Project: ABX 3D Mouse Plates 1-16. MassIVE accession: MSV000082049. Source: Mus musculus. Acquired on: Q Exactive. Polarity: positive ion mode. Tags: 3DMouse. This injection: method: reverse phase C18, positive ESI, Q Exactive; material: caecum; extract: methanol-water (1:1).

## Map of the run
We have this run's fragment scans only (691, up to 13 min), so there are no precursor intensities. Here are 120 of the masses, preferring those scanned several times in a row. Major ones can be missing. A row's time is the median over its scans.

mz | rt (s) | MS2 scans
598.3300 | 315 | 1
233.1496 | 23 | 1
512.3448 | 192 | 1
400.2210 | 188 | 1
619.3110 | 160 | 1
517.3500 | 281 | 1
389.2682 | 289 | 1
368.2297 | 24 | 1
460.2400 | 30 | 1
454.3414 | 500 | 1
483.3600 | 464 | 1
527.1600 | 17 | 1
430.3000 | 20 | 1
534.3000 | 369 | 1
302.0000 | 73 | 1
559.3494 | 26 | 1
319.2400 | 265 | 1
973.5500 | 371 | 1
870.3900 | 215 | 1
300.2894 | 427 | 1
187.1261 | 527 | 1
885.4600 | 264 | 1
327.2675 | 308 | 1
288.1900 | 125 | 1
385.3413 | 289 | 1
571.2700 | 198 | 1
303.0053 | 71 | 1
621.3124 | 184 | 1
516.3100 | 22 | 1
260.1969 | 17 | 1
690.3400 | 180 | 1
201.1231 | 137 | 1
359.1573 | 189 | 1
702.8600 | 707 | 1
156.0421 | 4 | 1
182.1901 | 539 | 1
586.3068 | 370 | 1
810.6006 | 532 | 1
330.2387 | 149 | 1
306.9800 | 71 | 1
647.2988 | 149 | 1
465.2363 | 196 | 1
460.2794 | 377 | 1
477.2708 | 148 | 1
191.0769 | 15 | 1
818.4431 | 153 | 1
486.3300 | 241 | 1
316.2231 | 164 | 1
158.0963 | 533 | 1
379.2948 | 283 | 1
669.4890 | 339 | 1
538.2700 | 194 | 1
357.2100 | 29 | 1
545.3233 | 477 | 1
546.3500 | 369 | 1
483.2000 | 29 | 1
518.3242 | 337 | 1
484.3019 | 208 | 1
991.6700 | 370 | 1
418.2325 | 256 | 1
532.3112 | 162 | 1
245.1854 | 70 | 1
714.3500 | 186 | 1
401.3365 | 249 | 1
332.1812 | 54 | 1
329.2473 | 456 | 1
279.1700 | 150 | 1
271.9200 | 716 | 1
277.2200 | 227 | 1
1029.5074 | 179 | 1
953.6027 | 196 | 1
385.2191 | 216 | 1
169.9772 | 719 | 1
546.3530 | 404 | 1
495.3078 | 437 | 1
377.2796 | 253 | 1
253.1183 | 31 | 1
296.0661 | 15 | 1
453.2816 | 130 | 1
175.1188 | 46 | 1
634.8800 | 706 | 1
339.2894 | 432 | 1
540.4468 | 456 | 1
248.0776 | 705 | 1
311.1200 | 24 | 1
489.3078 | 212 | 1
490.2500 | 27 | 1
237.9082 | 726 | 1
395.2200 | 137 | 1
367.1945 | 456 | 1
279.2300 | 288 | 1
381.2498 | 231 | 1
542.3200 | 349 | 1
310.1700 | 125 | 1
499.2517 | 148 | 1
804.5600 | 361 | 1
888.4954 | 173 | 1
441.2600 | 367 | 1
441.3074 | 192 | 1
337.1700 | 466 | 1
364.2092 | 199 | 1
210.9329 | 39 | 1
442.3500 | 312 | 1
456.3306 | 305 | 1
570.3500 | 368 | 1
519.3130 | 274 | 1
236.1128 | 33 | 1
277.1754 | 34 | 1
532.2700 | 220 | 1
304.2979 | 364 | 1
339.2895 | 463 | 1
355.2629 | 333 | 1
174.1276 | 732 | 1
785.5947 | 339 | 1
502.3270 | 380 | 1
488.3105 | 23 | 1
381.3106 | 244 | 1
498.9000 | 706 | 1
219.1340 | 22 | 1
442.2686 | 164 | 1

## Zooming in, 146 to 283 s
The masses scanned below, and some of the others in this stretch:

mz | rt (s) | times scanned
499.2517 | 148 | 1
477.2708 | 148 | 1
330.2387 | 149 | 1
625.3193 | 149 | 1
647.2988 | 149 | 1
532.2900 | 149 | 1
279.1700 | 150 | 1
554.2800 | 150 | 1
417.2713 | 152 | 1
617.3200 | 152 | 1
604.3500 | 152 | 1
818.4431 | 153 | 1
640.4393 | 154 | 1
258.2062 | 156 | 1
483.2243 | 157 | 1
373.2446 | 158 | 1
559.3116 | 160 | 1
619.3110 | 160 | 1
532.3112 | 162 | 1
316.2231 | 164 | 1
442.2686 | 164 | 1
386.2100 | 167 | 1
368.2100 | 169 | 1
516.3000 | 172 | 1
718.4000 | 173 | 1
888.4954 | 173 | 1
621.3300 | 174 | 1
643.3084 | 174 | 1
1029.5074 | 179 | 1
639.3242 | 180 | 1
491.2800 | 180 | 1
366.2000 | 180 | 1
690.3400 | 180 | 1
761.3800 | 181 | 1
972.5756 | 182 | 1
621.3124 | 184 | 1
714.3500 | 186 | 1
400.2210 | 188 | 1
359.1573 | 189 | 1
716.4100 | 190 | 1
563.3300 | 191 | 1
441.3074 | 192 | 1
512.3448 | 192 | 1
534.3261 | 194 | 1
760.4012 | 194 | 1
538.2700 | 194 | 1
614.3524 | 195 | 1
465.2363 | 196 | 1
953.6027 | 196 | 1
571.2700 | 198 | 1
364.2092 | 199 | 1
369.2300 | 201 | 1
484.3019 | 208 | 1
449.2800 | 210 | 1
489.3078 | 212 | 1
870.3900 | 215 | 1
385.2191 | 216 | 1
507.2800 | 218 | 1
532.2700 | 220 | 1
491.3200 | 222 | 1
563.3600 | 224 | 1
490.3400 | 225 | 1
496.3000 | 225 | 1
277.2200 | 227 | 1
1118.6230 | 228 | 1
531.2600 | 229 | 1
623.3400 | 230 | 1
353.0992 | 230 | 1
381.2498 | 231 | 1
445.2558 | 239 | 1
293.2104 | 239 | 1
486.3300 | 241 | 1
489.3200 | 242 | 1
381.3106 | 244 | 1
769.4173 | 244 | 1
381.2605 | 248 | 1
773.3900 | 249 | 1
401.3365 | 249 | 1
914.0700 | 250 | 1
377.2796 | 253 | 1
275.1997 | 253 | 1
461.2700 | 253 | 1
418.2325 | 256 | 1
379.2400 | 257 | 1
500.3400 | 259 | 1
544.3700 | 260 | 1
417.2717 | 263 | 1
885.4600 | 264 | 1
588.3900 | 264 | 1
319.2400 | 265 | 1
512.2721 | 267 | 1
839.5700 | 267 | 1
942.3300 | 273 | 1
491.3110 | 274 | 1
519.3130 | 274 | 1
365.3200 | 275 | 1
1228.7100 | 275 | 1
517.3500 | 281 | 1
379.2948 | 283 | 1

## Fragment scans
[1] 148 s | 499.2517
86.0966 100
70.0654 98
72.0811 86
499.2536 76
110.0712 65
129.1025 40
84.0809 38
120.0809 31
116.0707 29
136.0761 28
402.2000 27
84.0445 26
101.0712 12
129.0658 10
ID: Best ion formula, uncertain: C24H36N4NaO6+.
Peak formulas, by exact mass:
499.2536 precursor
402.2000 C19H29N3NaO5+ (loss of C5H7NO)
136.0761 C8H10NO+
129.1025 C6H13N2O+
129.0658 C5H9N2O2+
120.0809 C8H10N+
116.0707 C5H10NO2+
110.0712 C5H8N3+
101.0712 C4H9N2O+
86.0966 C5H12N+
84.0809 C5H10N+
84.0445 C4H6NO+
72.0811 C4H10N+
70.0654 C4H8N+

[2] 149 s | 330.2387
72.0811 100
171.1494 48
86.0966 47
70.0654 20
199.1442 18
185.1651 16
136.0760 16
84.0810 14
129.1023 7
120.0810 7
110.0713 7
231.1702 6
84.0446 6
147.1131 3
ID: Ion C16H32N3O4+, likely [M+H]+ of C16H31N3O4; structure open.
Peak formulas, by exact mass:
231.1702 C11H23N2O3+ (loss of C5H9NO)
199.1442 C10H19N2O2+ (loss of C6H13NO2)
185.1651 C10H21N2O+ (loss of C6H11NO3)
171.1494 C9H19N2O+ (loss of C7H13NO3)
136.0760 C8H10NO+
129.1023 C6H13N2O+
120.0810 C8H10N+
110.0713 C5H8N3+
86.0966 C5H12N+
84.0810 C5H10N+
84.0446 C4H6NO+
72.0811 C4H10N+
70.0654 C4H8N+
Structure candidates for C16H31N3O4 [M+H]+, most likely first:
11% Val-Val-Ile, CCC(C)C(NC(=O)C(NC(=O)C(N)C(C)C)C(C)C)C(=O)O
89% something else

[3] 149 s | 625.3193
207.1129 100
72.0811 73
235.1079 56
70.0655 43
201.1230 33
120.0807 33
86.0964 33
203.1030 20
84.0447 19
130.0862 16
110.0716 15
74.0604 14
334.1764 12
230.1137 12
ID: Ion C28H45N6O10+, likely [M+H]+ of C28H44N6O10; structure open.
Peak formulas, by exact mass:
334.1764 C17H24N3O4+
235.1079 C12H15N2O3+
230.1137 C9H16N3O4+
207.1129 C11H15N2O2+
203.1030 C8H15N2O4+
201.1230 C9H17N2O3+
130.0862 C6H12NO2+
120.0807 C8H10N+
110.0716 C5H8N3+
86.0964 C5H12N+
84.0447 C4H6NO+
74.0604 C3H8NO+
72.0811 C4H10N+
70.0655 C4H8N+
Structure candidates for C28H44N6O10 [M+H]+, most likely first:
19% CC(NC(=O)C(NC(=O)C(NC(=O)C(NC(=O)C(Cc1ccccc1)NC(=O)C(N)CO)C(C)C)C(C)O)C(C)O)C(=O)O (in silico)
81% something else

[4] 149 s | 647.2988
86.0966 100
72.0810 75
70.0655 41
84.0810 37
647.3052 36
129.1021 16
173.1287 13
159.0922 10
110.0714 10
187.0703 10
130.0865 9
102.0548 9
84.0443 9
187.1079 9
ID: Appears at about the same time as scan 3, and together they fit one molecule, C28H44N6O10, as [M+H]+ there and [M+Na]+ here. So this ion is probably C28H44N6NaO10+.
Peak formulas, by exact mass:
647.3052 precursor
187.1079 C8H15N2O3+
187.0703 C6H8N6Na+
173.1287 C8H17N2O2+
159.0922 C10H11N2+
130.0865 C6H12NO2+
129.1021 C6H13N2O+
110.0714 C5H8N3+
102.0548 C4H8NO2+
86.0966 C5H12N+
84.0810 C5H10N+
84.0443 C4H6NO+
72.0810 C4H10N+
70.0655 C4H8N+

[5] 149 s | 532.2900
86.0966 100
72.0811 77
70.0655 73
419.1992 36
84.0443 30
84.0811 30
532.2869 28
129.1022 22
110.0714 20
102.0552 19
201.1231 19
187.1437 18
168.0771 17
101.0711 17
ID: Best ion formula, uncertain: C22H42N7O6S+. A better scan would help confirm this.
Peak formulas, by exact mass:
532.2869 precursor
419.1992 C20H29N5O3S+•
201.1231 C9H17N2O3+
187.1437 C9H19N2O2+
168.0771 C7H10N3O2+
129.1022 C6H13N2O+
110.0714 C5H8N3+
102.0552 C4H8NO2+
101.0711 C4H9N2O+
86.0966 C5H12N+
84.0811 C5H10N+
84.0443 C4H6NO+
72.0811 C4H10N+
70.0655 C4H8N+

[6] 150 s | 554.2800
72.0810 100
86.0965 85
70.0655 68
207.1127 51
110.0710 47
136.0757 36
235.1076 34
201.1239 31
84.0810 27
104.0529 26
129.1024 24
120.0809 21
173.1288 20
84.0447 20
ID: Best ion formula, uncertain: C25H40N5O9+.
Peak formulas, by exact mass:
235.1076 C12H15N2O3+
207.1127 C11H15N2O2+
201.1239 C9H17N2O3+
173.1288 C8H17N2O2+
136.0757 C8H10NO+
129.1024 C6H13N2O+
120.0809 C8H10N+
110.0710 C5H8N3+
86.0965 C5H12N+
84.0810 C5H10N+
84.0447 C4H6NO+
72.0810 C4H10N+
70.0655 C4H8N+

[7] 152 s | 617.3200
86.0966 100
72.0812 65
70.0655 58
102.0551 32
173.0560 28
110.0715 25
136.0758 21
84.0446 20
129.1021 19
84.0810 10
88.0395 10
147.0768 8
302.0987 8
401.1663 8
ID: Low-mass fragments fit 173.0560 C6H9N2O4+, 147.0768 C5H11N2O3+, 136.0758 C8H10NO+, 129.1021 C6H13N2O+, 110.0715 C5H8N3+, 102.0551 C4H8NO2+, 88.0395 C3H6NO2+, 86.0966 C5H12N+, 84.0810 C5H10N+, 84.0446 C4H6NO+, 72.0812 C4H10N+, 70.0655 C4H8N+. Often a marker: 136.0758 (tyrosine immonium), 110.0715 (histidine immonium), 86.0966 (leucine or isoleucine immonium); isomers are possible.

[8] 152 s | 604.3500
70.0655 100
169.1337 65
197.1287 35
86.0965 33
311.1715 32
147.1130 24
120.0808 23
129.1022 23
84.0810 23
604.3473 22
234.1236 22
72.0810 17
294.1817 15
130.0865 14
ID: Low-mass fragments fit 169.1337 C9H17N2O+, 147.1130 C6H15N2O2+, 130.0865 C6H12NO2+, 129.1022 C6H13N2O+, 120.0808 C8H10N+, 86.0965 C5H12N+, 84.0810 C5H10N+, 72.0810 C4H10N+, 70.0655 C4H8N+. Often a marker: 120.0808 (phenylalanine immonium), 86.0965 (leucine or isoleucine immonium), 84.0810 (lysine or pipecolate immonium); isomers are possible.

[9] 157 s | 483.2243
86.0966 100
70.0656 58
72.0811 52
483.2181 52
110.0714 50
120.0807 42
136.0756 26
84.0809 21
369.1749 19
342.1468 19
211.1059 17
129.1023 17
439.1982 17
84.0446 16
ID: Low-mass fragments fit 136.0756 C8H10NO+, 129.1023 C6H13N2O+, 120.0807 C8H10N+, 110.0714 C5H8N3+, 86.0966 C5H12N+, 84.0809 C5H10N+, 84.0446 C4H6NO+, 72.0811 C4H10N+, 70.0656 C4H8N+. Often a marker: 136.0756 (tyrosine immonium), 120.0807 (phenylalanine immonium), 110.0714 (histidine immonium); isomers are possible.

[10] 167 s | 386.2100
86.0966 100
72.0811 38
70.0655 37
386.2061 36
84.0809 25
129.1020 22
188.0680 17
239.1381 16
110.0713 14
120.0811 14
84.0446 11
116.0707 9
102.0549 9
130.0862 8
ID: Formula candidates: C18H32N3O4S+, score 0.33. Low-mass fragments fit 130.0862 C6H12NO2+, 120.0811 C8H10N+, 116.0707 C5H10NO2+, 110.0713 C5H8N3+, 102.0549 C4H8NO2+, 86.0966 C5H12N+, 84.0809 C5H10N+, 84.0446 C4H6NO+, 72.0811 C4H10N+, 70.0655 C4H8N+. Often a marker: 86.0966 (leucine or isoleucine immonium), 84.0809 (lysine or pipecolate immonium), 70.0655 (proline immonium); isomers are possible.

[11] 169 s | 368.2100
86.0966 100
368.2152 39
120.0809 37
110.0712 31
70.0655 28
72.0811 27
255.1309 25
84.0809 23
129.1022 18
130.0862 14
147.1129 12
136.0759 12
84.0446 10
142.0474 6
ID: Formula candidates: C19H31ClN3O2+, score 0.15. Low-mass fragments fit 147.1129 C6H15N2O2+, 136.0759 C8H10NO+, 130.0862 C6H12NO2+, 129.1022 C6H13N2O+, 120.0809 C8H10N+, 110.0712 C5H8N3+, 86.0966 C5H12N+, 84.0809 C5H10N+, 84.0446 C4H6NO+, 72.0811 C4H10N+, 70.0655 C4H8N+. Often a marker: 120.0809 (phenylalanine immonium), 110.0712 (histidine immonium), 86.0966 (leucine or isoleucine immonium); isomers are possible.

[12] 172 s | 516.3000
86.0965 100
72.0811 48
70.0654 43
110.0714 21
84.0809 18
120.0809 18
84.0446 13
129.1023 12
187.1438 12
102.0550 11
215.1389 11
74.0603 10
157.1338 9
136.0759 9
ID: Ion C23H42N5O8+, likely [M+H]+ of C23H41N5O8; structure open.
Peak formulas, by exact mass:
215.1389 C10H19N2O3+
187.1438 C9H19N2O2+
157.1338 C8H17N2O+
136.0759 C8H10NO+
129.1023 C6H13N2O+
120.0809 C8H10N+
110.0714 C5H8N3+
102.0550 C4H8NO2+
86.0965 C5H12N+
84.0809 C5H10N+
84.0446 C4H6NO+
74.0603 C3H8NO+
72.0811 C4H10N+
70.0654 C4H8N+

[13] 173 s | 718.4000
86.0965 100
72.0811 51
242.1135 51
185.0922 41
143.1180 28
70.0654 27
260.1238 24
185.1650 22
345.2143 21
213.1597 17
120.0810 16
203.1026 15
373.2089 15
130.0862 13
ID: Best ion formula, uncertain: C31H56N7O12+.
Peak formulas, by exact mass:
373.2089 C16H29N4O6+
345.2143 C15H29N4O5+
260.1238 C10H18N3O5+
242.1135 C10H16N3O4+
213.1597 C11H21N2O2+
203.1026 C8H15N2O4+
185.1650 C10H21N2O+
185.0922 C8H13N2O3+
143.1180 C7H15N2O+
130.0862 C6H12NO2+
120.0810 C8H10N+
86.0965 C5H12N+
72.0811 C4H10N+
70.0654 C4H8N+

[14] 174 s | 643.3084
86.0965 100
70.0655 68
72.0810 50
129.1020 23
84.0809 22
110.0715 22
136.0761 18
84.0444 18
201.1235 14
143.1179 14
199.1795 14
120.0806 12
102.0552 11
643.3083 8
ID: Best ion formula, uncertain: C31H43N6O9+. This ion alone may not settle the call.
Peak formulas, by exact mass:
643.3083 precursor
201.1235 C9H17N2O3+
143.1179 C7H15N2O+
136.0761 C8H10NO+
129.1020 C6H13N2O+
120.0806 C8H10N+
110.0715 C5H8N3+
102.0552 C4H8NO2+
86.0965 C5H12N+
84.0809 C5H10N+
84.0444 C4H6NO+
72.0810 C4H10N+
70.0655 C4H8N+

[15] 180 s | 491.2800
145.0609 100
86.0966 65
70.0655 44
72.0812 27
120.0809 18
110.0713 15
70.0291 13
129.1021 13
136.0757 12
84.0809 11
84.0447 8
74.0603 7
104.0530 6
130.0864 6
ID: Formula candidates: C24H39N6O3S+, score 0.13. Low-mass fragments fit 145.0609 C5H9N2O3+, 136.0757 C8H10NO+, 130.0864 C6H12NO2+, 129.1021 C6H13N2O+, 120.0809 C8H10N+, 110.0713 C5H8N3+, 86.0966 C5H12N+, 84.0809 C5H10N+, 84.0447 C4H6NO+, 74.0603 C3H8NO+, 72.0812 C4H10N+, 70.0655 C4H8N+, 70.0291 C3H4NO+. Often a marker: 120.0809 (phenylalanine immonium), 86.0966 (leucine or isoleucine immonium), 70.0655 (proline immonium); isomers are possible.

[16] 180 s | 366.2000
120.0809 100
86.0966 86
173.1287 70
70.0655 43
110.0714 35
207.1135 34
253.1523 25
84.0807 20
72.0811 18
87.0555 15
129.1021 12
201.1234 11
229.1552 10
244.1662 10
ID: [M+H]+ of C18H27N3O5; a weak lead is Leu-Ser-Phe, CC(C)CC(N)C(=O)NC(CO)C(=O)NC(Cc1ccccc1)C(=O)O or something close to it. Class: Polypeptides.
Peak formulas, by exact mass:
244.1662 C11H22N3O3+ (loss of C7H6O2)
229.1552 C11H21N2O3+ (loss of C7H7NO2)
207.1135 C11H15N2O2+ (loss of C7H13NO3)
201.1234 C9H17N2O3+ (loss of C9H11NO2)
173.1287 C8H17N2O2+ (loss of C10H11NO3)
129.1021 C6H13N2O+
120.0809 C8H10N+
110.0714 C5H8N3+
87.0555 C3H7N2O+
86.0966 C5H12N+
84.0807 C5H10N+
72.0811 C4H10N+
70.0655 C4H8N+

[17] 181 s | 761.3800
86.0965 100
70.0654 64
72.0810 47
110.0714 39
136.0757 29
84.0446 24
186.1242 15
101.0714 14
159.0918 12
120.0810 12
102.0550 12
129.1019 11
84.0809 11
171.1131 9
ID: Best ion formula, uncertain: C35H53N8O11+. A better scan would help confirm this.
Peak formulas, by exact mass:
186.1242 C8H16N3O2+
171.1131 C8H15N2O2+
159.0918 C10H11N2+
136.0757 C8H10NO+
129.1019 C6H13N2O+
120.0810 C8H10N+
110.0714 C5H8N3+
102.0550 C4H8NO2+
101.0714 C4H9N2O+
86.0965 C5H12N+
84.0809 C5H10N+
84.0446 C4H6NO+
72.0810 C4H10N+
70.0654 C4H8N+

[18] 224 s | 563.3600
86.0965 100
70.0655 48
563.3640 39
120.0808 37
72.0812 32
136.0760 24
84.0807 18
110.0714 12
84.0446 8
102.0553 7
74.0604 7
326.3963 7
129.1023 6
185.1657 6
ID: Low-mass fragments fit 136.0760 C8H10NO+, 129.1023 C6H13N2O+, 120.0808 C8H10N+, 110.0714 C5H8N3+, 102.0553 C4H8NO2+, 86.0965 C5H12N+, 84.0807 C5H10N+, 84.0446 C4H6NO+, 74.0604 C3H8NO+, 72.0812 C4H10N+, 70.0655 C4H8N+. Often a marker: 136.0760 (tyrosine immonium), 120.0808 (phenylalanine immonium), 86.0965 (leucine or isoleucine immonium); isomers are possible.

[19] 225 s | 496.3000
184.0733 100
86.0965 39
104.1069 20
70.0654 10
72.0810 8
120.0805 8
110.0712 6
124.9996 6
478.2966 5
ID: Ion C23H47NO8P+, likely [M+H]+ of C23H46NO8P; structure open. Class: Glycerophospholipids.
Peak formulas, by exact mass:
184.0733 C5H15NO4P+
124.9996 C2H6O4P+
120.0805 C8H10N+
104.1069 C5H14NO+
86.0965 C5H12N+
72.0810 C4H10N+
70.0654 C4H8N+

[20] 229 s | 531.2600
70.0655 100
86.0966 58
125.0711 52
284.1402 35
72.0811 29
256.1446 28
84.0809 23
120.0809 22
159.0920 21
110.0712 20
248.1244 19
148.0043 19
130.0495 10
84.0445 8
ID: Formula candidates: C30H35N4O5+, score 0.09. Low-mass fragments fit 159.0920 C10H11N2+, 130.0495 C5H8NO3+, 125.0711 C6H9N2O+, 120.0809 C8H10N+, 110.0712 C5H8N3+, 86.0966 C5H12N+, 84.0809 C5H10N+, 84.0445 C4H6NO+, 72.0811 C4H10N+, 70.0655 C4H8N+. Often a marker: 159.0920 (tryptophan immonium), 120.0809 (phenylalanine immonium), 110.0712 (histidine immonium); isomers are possible.

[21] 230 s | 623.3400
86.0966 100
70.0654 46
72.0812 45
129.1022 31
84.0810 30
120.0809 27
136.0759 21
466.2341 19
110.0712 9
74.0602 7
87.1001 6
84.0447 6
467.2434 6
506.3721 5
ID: Low-mass fragments fit 136.0759 C8H10NO+, 129.1022 C6H13N2O+, 120.0809 C8H10N+, 110.0712 C5H8N3+, 86.0966 C5H12N+, 84.0810 C5H10N+, 84.0447 C4H6NO+, 74.0602 C3H8NO+, 72.0812 C4H10N+, 70.0654 C4H8N+. Often a marker: 136.0759 (tyrosine immonium), 120.0809 (phenylalanine immonium), 86.0966 (leucine or isoleucine immonium); isomers are possible.

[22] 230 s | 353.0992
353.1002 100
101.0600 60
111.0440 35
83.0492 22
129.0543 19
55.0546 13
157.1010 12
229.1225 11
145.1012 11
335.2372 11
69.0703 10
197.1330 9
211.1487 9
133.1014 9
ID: Best ion formula, uncertain: C18H18NaO6+.
Peak formulas, by exact mass:
353.1002 precursor
229.1225 C15H17O2+ (loss of C3HNaO4)
197.1330 C15H17+ (loss of C3HNaO6)
157.1010 C12H13+ (loss of C6H5NaO6)
145.1012 C11H13+
133.1014 C10H13+
129.0543 C6H9O3+
111.0440 C6H7O2+
101.0600 C5H9O2+
83.0492 C5H7O+
69.0703 C5H9+
55.0546 C4H7+

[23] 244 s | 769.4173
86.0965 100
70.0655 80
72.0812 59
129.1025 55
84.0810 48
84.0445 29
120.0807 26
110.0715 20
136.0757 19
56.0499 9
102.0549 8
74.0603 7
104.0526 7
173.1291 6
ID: Low-mass fragments fit 136.0757 C8H10NO+, 129.1025 C6H13N2O+, 120.0807 C8H10N+, 110.0715 C5H8N3+, 102.0549 C4H8NO2+, 86.0965 C5H12N+, 84.0810 C5H10N+, 84.0445 C4H6NO+, 74.0603 C3H8NO+, 72.0812 C4H10N+, 70.0655 C4H8N+, 56.0499 C3H6N+. Often a marker: 136.0757 (tyrosine immonium), 120.0807 (phenylalanine immonium), 110.0715 (histidine immonium); isomers are possible.

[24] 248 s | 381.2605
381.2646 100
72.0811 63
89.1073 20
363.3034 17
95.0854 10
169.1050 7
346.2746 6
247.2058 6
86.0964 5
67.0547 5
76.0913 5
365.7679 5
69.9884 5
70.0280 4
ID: Formula candidates: C18H33N6O3+, score 0.19. Low-mass fragments fit 95.0854 C7H11+, 89.1073 C4H13N2+, 86.0964 C5H12N+, 72.0811 C4H10N+, 67.0547 C5H7+.

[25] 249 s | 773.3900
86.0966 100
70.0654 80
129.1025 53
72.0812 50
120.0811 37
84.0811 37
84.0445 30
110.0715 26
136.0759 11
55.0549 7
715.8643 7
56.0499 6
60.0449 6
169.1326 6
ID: Low-mass fragments fit 136.0759 C8H10NO+, 129.1025 C6H13N2O+, 120.0811 C8H10N+, 110.0715 C5H8N3+, 86.0966 C5H12N+, 84.0811 C5H10N+, 84.0445 C4H6NO+, 72.0812 C4H10N+, 70.0654 C4H8N+, 60.0449 C2H6NO+, 56.0499 C3H6N+, 55.0549 C4H7+. Often a marker: 120.0811 (phenylalanine immonium), 110.0715 (histidine immonium), 86.0966 (leucine or isoleucine immonium); isomers are possible.

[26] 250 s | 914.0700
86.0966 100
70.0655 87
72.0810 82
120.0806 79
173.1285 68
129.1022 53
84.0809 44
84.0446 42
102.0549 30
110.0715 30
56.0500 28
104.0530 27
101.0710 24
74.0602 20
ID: Low-mass fragments fit 173.1285 C8H17N2O2+, 129.1022 C6H13N2O+, 120.0806 C8H10N+, 110.0715 C5H8N3+, 102.0549 C4H8NO2+, 101.0710 C4H9N2O+, 86.0966 C5H12N+, 84.0809 C5H10N+, 84.0446 C4H6NO+, 74.0602 C3H8NO+, 72.0810 C4H10N+, 70.0655 C4H8N+, 56.0500 C3H6N+. Often a marker: 120.0806 (phenylalanine immonium), 110.0715 (histidine immonium), 86.0966 (leucine or isoleucine immonium); isomers are possible.

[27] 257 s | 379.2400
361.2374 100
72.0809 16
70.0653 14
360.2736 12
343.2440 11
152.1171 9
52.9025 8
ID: Low-mass fragments fit 72.0809 C4H10N+, 70.0653 C4H8N+.

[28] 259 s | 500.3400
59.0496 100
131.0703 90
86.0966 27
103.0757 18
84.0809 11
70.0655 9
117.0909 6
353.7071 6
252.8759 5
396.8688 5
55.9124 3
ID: Best ion formula, uncertain: C23H50NO10+. A better scan would help confirm this.
Peak formulas, by exact mass:
131.0703 C6H11O3+
117.0909 C6H13O2+
103.0757 C5H11O2+
59.0496 C3H7O+

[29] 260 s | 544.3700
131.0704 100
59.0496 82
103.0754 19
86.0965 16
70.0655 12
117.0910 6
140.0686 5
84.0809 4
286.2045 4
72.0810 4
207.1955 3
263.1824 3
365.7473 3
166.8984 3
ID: Low-mass fragments fit 131.0704 C6H11O3+, 117.0910 C6H13O2+, 103.0754 C5H11O2+, 86.0965 C5H12N+, 70.0655 C4H8N+, 59.0496 C3H7O+. Often a marker: 86.0965 (leucine or isoleucine immonium); isomers are possible.

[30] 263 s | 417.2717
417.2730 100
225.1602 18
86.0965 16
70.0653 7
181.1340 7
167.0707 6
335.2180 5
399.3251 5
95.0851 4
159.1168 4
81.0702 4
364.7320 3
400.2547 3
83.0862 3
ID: Ion C22H38N2NaO4+, likely [M+Na]+ of C22H38N2O4; structure open. This ion alone may not settle the call.
Peak formulas, by exact mass:
417.2730 precursor
335.2180 C18H32NaO4+ (loss of C4H6N2)
225.1602 C12H21N2O2+ (loss of C10H17NaO2)
181.1340 C10H17N2O+
167.0707 C9H11O3+
159.1168 C12H15+
95.0851 C7H11+
86.0965 C5H12N+
83.0862 C6H11+
81.0702 C6H9+
70.0653 C4H8N+

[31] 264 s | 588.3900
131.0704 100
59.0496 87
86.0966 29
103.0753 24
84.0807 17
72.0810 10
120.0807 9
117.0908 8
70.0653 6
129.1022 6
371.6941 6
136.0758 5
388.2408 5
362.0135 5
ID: Formula candidates: C34H54NO7+, score 0.72. Assuming C34H54NO7+: fragments: 136.0758 C8H10NO+, 131.0704 C6H11O3+, 120.0807 C8H10N+, 117.0908 C6H13O2+, 103.0753 C5H11O2+, 86.0966 C5H12N+, 84.0807 C5H10N+, 72.0810 C4H10N+, 70.0653 C4H8N+, 59.0496 C3H7O+.

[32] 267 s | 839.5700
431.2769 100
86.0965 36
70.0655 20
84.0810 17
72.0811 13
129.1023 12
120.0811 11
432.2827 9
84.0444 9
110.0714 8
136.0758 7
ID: Low-mass fragments fit 136.0758 C8H10NO+, 129.1023 C6H13N2O+, 120.0811 C8H10N+, 110.0714 C5H8N3+, 86.0965 C5H12N+, 84.0810 C5H10N+, 84.0444 C4H6NO+, 72.0811 C4H10N+, 70.0655 C4H8N+. Often a marker: 86.0965 (leucine or isoleucine immonium), 84.0810 (lysine or pipecolate immonium), 70.0655 (proline immonium); isomers are possible.

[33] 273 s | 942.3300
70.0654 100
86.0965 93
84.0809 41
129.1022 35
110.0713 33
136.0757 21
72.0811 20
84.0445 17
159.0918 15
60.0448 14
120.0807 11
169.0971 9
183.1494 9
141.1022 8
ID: Low-mass fragments fit 159.0918 C10H11N2+, 141.1022 C7H13N2O+, 136.0757 C8H10NO+, 129.1022 C6H13N2O+, 120.0807 C8H10N+, 110.0713 C5H8N3+, 86.0965 C5H12N+, 84.0809 C5H10N+, 84.0445 C4H6NO+, 72.0811 C4H10N+, 70.0654 C4H8N+, 60.0448 C2H6NO+. Often a marker: 136.0757 (tyrosine immonium), 110.0713 (histidine immonium), 86.0965 (leucine or isoleucine immonium); isomers are possible.

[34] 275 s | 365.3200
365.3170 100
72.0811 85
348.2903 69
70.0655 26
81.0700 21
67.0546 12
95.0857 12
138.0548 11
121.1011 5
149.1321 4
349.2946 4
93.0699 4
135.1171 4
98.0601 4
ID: Low-mass fragments fit 138.0548 C7H8NO2+, 121.1011 C9H13+, 95.0857 C7H11+, 81.0700 C6H9+, 72.0811 C4H10N+, 70.0655 C4H8N+, 67.0546 C5H7+. Often a marker: 70.0655 (proline immonium); isomers are possible.

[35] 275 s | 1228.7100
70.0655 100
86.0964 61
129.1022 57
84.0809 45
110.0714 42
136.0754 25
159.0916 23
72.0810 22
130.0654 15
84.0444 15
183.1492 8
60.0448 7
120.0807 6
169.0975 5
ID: Low-mass fragments fit 169.0975 C8H13N2O2+, 159.0916 C10H11N2+, 130.0654 C9H8N+, 129.1022 C6H13N2O+, 120.0807 C8H10N+, 110.0714 C5H8N3+, 86.0964 C5H12N+, 84.0809 C5H10N+, 84.0444 C4H6NO+, 72.0810 C4H10N+, 70.0655 C4H8N+, 60.0448 C2H6NO+. Often a marker: 159.0916 (tryptophan immonium), 130.0654 (indole methylene), 110.0714 (histidine immonium); isomers are possible.

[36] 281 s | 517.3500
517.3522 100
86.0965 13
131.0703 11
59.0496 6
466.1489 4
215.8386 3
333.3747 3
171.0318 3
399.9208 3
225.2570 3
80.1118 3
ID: Low-mass fragments fit 131.0703 C6H11O3+, 86.0965 C5H12N+, 59.0496 C3H7O+. Often a marker: 86.0965 (leucine or isoleucine immonium); isomers are possible.

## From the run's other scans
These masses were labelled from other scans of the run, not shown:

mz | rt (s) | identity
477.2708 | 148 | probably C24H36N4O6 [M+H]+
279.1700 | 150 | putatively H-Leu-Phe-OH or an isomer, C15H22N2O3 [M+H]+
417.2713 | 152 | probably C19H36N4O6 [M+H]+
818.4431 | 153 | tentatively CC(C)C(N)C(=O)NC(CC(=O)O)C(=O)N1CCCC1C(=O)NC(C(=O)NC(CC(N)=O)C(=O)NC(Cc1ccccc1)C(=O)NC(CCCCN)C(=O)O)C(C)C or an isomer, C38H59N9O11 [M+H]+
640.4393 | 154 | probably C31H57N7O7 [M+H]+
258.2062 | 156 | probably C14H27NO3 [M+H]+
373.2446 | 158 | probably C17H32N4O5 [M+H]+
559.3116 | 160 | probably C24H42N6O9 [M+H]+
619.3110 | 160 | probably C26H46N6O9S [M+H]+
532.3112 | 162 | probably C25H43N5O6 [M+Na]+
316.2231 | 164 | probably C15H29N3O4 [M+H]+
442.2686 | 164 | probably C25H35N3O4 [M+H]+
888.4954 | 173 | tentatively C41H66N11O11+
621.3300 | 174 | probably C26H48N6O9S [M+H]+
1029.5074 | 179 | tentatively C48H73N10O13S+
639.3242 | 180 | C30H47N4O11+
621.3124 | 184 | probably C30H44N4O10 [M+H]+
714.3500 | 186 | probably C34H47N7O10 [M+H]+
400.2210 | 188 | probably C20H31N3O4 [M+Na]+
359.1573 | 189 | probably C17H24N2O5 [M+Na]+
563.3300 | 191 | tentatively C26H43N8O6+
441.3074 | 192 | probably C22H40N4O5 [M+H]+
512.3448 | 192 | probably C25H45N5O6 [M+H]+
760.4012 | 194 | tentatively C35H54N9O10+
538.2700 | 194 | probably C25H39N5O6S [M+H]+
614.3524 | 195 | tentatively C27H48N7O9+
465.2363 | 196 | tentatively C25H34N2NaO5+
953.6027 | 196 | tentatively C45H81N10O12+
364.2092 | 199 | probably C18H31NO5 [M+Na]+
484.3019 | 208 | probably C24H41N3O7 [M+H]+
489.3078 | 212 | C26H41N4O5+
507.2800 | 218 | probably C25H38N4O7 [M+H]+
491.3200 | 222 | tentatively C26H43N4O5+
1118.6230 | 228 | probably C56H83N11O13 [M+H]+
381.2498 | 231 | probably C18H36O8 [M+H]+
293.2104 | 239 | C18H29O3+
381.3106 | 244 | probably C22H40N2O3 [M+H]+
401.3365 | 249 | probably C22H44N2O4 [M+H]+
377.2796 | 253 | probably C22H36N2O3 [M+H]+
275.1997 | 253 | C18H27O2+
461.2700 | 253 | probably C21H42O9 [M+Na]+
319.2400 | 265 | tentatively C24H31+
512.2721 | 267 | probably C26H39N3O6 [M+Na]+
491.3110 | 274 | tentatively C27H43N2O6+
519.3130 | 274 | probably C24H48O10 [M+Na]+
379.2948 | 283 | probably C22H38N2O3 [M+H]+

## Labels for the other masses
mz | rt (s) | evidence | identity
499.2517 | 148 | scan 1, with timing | probably [M+Na]+ of the molecule that gives 477.2708 (C24H36N4O6)
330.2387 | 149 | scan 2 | probably C16H31N3O4 [M+H]+
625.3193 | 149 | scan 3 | probably C28H44N6O10 [M+H]+
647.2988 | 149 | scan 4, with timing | probably [M+Na]+ of the molecule that gives 625.3193 (C28H44N6O10)
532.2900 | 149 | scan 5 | tentatively C22H42N7O6S+
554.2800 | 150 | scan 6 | tentatively C25H40N5O9+
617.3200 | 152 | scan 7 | unknown
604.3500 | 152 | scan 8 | unknown
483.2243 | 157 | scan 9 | unknown
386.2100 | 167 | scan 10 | unknown
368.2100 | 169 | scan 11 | unknown
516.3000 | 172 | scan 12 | probably C23H41N5O8 [M+H]+
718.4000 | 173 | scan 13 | tentatively C31H56N7O12+
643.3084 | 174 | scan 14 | tentatively C31H43N6O9+
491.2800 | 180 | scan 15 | unknown
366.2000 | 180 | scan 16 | tentatively Leu-Ser-Phe or an isomer, C18H27N3O5 [M+H]+
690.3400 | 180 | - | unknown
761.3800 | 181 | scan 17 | tentatively C35H53N8O11+
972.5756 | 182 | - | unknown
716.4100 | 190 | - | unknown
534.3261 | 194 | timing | probably [M+Na]+ of the molecule that gives 512.3448 (C25H45N5O6)
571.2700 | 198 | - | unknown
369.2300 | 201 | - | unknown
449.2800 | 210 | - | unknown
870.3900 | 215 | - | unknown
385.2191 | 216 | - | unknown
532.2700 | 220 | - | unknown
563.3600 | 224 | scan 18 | unknown
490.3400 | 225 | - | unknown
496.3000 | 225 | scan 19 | probably C23H46NO8P [M+H]+
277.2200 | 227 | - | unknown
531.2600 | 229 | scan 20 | unknown
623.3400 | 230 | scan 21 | unknown
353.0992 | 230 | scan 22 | tentatively C18H18NaO6+
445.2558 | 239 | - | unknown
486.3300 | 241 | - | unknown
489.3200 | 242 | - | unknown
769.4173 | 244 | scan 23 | unknown
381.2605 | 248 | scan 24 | unknown
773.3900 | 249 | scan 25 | unknown
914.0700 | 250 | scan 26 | unknown
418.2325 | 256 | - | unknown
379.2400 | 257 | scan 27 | unknown
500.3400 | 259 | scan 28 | tentatively C23H50NO10+
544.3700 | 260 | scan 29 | unknown
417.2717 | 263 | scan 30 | probably C22H38N2O4 [M+Na]+
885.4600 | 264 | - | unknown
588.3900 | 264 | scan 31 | unknown
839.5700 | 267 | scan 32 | unknown
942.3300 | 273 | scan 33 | unknown
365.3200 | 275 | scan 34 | unknown
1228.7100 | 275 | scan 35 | unknown
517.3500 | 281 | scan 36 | unknown

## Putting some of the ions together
- At 148 s, 2 masses probably come from one molecule, C24H36N4O6: 477.2708 [M+H]+ and 499.2517 [M+Na]+.
- At 149 s, 2 masses probably come from one molecule, C28H44N6O10: 625.3193 [M+H]+ and 647.2988 [M+Na]+.
- At 192 s, 2 masses probably come from one molecule, C25H45N5O6: 512.3448 [M+H]+ and 534.3261 [M+Na]+.